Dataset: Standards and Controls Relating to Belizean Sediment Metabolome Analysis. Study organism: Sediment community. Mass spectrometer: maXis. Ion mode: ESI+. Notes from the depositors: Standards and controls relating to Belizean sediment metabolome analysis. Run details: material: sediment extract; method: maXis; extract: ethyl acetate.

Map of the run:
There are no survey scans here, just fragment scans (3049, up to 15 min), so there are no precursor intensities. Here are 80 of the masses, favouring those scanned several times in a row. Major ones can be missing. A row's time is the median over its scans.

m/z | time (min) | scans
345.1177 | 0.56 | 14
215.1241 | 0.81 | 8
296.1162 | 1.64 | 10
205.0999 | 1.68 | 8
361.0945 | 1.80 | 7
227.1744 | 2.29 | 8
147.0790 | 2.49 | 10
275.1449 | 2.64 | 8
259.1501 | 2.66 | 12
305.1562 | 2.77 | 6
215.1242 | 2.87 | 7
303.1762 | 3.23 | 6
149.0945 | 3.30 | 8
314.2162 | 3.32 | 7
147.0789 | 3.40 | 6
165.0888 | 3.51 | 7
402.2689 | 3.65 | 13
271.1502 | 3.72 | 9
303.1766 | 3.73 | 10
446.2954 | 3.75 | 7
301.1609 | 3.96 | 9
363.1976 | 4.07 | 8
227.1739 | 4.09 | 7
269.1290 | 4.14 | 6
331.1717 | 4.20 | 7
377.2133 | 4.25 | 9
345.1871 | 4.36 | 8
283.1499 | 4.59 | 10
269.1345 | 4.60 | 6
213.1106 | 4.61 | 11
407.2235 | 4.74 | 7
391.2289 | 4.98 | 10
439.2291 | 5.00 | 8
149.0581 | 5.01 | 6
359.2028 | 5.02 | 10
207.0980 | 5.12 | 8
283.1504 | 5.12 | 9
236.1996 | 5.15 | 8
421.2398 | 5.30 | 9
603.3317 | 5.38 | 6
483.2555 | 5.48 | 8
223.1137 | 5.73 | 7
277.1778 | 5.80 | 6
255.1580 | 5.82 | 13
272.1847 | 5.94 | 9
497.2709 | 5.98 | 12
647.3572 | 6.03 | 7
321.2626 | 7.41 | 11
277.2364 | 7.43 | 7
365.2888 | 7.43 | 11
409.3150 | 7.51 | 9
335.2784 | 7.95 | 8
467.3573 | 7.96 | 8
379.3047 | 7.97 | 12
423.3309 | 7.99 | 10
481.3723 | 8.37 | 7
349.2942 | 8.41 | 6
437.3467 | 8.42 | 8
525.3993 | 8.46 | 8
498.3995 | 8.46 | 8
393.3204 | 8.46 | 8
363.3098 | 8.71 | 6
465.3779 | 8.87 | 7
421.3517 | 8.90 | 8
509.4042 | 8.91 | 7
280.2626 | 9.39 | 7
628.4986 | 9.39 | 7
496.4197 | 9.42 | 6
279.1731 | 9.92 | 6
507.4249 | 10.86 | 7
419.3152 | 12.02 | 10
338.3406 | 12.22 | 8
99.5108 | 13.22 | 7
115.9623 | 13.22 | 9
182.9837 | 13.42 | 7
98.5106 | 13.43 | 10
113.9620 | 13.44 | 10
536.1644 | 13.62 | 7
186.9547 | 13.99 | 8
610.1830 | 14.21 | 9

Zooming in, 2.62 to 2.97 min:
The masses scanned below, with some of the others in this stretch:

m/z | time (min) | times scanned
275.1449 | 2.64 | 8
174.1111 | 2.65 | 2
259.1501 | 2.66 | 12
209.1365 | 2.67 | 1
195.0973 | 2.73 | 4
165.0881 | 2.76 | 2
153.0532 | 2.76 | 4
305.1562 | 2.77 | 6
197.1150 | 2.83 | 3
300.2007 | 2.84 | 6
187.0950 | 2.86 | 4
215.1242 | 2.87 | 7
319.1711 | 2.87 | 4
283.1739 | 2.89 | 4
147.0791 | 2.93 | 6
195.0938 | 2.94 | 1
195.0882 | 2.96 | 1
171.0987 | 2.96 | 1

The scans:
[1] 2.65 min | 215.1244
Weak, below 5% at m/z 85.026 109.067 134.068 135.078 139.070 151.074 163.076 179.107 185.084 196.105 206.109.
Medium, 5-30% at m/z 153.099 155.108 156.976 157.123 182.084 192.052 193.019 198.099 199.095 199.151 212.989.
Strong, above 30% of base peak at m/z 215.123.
Best ion formula, uncertain: C7H15N6O2+. This spectrum alone may not be enough to confirm it.

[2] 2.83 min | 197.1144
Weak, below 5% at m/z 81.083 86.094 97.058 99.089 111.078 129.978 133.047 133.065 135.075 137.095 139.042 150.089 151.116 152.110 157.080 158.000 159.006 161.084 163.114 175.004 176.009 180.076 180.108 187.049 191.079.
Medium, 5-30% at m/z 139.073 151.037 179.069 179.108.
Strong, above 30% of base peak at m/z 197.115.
Best ion formula, uncertain: C9H18NaO3+. This spectrum alone may not be enough to confirm it.

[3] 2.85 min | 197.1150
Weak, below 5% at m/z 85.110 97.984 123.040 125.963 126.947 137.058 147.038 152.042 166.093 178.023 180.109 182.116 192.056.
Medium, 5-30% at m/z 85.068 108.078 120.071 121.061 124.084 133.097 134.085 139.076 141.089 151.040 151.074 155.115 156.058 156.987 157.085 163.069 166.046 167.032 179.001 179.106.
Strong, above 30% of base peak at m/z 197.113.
Neutral losses: CH2O2 + H2O to 133.097. Low-mass fragments fit 157.085 C8H13O3+.

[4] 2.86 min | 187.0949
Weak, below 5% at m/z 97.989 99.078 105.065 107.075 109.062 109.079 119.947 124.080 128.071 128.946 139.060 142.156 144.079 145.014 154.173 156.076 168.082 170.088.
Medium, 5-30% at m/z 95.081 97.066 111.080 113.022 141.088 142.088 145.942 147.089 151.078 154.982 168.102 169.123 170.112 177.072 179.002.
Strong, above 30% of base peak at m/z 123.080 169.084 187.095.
Neutral losses: H2O to 169.084, CH2O2 to 141.088. Low-mass fragments fit 123.080 C8H11O+, 113.022 C5H5O3+, 111.080 C7H11O+.

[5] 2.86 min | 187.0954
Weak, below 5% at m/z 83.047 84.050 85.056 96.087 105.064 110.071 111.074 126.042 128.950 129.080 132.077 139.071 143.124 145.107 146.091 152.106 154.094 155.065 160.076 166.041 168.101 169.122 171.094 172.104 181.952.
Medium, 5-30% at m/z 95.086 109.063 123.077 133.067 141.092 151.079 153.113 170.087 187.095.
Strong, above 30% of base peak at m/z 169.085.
Candidate ion formulas, none certain: C9H15O4+ 0.67. If right, neutral C9H14O4, [M+H]+. Assuming C9H15O4+: fragments: 169.085 C9H13O3+, 109.063 C7H9O+. Neutral losses: H2O to 169.085.

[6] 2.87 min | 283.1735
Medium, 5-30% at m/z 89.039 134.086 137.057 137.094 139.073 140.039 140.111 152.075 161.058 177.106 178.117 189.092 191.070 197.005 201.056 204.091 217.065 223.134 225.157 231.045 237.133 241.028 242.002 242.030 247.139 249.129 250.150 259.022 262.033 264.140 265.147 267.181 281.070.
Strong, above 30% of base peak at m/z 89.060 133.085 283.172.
Best ion formula, uncertain: C12H27O7+. This scan alone may not settle the call.

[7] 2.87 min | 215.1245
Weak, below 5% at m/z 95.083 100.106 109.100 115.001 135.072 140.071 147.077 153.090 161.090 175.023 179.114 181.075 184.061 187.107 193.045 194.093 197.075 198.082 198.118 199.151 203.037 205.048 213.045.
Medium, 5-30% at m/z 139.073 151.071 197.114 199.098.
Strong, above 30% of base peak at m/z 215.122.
Best ion formula, uncertain: C7H15N6O2+. This spectrum alone may not be enough to confirm it.

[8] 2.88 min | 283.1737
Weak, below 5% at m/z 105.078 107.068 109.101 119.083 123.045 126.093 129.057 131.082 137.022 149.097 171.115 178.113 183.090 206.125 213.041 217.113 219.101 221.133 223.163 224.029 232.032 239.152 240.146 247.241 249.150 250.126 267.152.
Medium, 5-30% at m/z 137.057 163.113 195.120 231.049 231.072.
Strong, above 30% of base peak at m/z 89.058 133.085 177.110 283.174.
[M+H]+ of C12H26O7; best candidate, uncertain: Hexaethylene glycol, OCCOCCOCCOCCOCCOCCO. (p = 0.58).
Structure candidates for C12H26O7 [M+H]+, most likely first: Hexaethylene glycol, OCCOCCOCCOCCOCCOCCO: 0.58; not listed: 0.42
Annotated peaks: 109.101 = C8H13+; 133.085 = C6H13O3+; 177.110 = C8H17O4+; 283.174 = C12H27O7+ precursor

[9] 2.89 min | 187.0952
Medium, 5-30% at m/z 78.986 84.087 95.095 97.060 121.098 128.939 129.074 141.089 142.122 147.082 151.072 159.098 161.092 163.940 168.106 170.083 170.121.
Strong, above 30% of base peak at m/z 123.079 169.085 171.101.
Neutral losses: CH2O2 to 141.089, CH2O2 + H2O to 123.079. Low-mass fragments fit 171.101 C9H15O3+, 169.085 C9H13O3+, 123.079 C8H11O+.

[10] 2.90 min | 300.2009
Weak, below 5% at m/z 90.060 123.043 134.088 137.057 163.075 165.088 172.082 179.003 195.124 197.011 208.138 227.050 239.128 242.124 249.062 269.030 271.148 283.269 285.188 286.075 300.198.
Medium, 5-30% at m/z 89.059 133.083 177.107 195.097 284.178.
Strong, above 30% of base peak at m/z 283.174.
Comes out with scan 8, and the two masses fit one molecule, C12H26O7, as [M+H]+ there and [M+NH4]+ here. [M+NH4]+ of C12H26O7; a weak lead is Hexaethylene glycol, OCCOCCOCCOCCOCCOCCO or something close to it. Another ion of the same compound would help confirm this. (p = 0.51).
Annotated peaks: 89.059 = C4H9O2+; 283.174 = C12H27O7+ (loss of NH3); 300.198 = C12H30NO7+ precursor

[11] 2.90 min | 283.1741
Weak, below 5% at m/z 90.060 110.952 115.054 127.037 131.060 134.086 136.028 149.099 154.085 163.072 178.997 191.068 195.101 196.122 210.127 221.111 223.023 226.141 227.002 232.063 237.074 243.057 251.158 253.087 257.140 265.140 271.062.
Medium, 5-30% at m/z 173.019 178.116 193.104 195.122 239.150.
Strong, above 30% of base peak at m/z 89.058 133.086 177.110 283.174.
[M+H]+ of C12H26O7; best candidate, uncertain: Hexaethylene glycol, OCCOCCOCCOCCOCCOCCO. This scan alone may not settle the call. (p = 0.58).
Structure candidates for C12H26O7 [M+H]+, most likely first: Hexaethylene glycol, OCCOCCOCCOCCOCCOCCO: 0.58; not listed: 0.42
Annotated peaks: 89.058 = C4H9O2+; 115.054 = C9H7+; 127.037 = C6H7O3+; 133.086 = C6H13O3+; 283.174 = C12H27O7+ precursor

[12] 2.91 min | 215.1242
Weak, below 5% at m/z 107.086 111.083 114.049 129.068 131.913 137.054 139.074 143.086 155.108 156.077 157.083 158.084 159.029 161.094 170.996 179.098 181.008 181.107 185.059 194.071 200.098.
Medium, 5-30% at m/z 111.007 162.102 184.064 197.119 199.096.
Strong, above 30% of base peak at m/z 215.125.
Low-mass fragments fit 162.102 C9H12N3+.

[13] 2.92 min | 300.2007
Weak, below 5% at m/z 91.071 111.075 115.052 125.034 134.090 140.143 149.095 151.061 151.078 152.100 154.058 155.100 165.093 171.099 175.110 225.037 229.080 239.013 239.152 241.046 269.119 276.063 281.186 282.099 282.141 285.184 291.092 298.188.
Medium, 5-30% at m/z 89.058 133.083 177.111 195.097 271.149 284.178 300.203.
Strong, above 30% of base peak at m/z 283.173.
Appears at about the same time as scan 8, and together they fit one molecule, C12H26O7, as [M+H]+ there and [M+NH4]+ here. The ion is then C12H30NO7+.
Annotated peaks: 283.173 = C12H27O7+ (loss of NH3); 300.203 = C12H30NO7+ precursor

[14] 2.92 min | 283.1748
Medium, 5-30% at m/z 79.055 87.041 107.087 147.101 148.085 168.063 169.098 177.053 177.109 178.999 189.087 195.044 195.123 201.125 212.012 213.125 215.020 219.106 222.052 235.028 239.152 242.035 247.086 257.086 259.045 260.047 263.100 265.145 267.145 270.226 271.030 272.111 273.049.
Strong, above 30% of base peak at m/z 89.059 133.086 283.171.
Low-mass fragments fit 148.085 C8H10N3+, 147.101 C7H15O3+, 133.086 C6H13O3+, 89.059 C4H9O2+.

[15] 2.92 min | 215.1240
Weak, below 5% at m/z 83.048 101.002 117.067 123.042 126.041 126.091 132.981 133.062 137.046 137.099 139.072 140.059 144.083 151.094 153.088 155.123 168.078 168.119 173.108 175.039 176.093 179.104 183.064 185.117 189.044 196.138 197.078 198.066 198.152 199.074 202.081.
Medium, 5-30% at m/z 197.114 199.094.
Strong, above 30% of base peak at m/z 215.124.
No annotation.

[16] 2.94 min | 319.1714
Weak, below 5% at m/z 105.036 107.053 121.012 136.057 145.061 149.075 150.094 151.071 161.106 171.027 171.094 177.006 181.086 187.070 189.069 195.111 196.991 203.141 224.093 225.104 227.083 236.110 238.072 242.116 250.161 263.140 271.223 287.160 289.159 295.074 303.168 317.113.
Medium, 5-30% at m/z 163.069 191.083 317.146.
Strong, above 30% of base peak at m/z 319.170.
Neutral losses: CH2O to 289.159. Low-mass fragments fit 161.106 C10H13N2+.

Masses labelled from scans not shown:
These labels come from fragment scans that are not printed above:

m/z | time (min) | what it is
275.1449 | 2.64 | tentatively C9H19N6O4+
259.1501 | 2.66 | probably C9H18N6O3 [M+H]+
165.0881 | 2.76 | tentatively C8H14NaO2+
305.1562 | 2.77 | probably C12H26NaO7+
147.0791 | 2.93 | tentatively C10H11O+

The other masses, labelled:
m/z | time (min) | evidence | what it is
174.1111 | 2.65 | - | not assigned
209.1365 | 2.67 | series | probably a PEG-type polymer or detergent, in a series 44.026 Da apart in neutral mass
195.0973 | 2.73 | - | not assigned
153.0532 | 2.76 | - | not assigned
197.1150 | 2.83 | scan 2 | tentatively C9H18NaO3+
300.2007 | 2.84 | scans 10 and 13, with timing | probably [M+NH4]+ of the molecule that gives 283.1739 (tentatively Hexaethylene glycol), usually a lab contaminant
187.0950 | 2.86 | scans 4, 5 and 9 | not assigned
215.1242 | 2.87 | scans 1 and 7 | tentatively C7H15N6O2+
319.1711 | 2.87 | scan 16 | not assigned
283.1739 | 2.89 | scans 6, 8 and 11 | tentatively Hexaethylene glycol, C12H26O7 [M+H]+, usually a lab contaminant
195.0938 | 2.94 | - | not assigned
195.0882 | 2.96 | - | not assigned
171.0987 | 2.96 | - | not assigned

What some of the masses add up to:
- At 2.89 min, 2 masses probably come from one molecule, tentatively Hexaethylene glycol (C12H26O7), usually a lab contaminant: 283.1739 [M+H]+ and 300.2007 [M+NH4]+.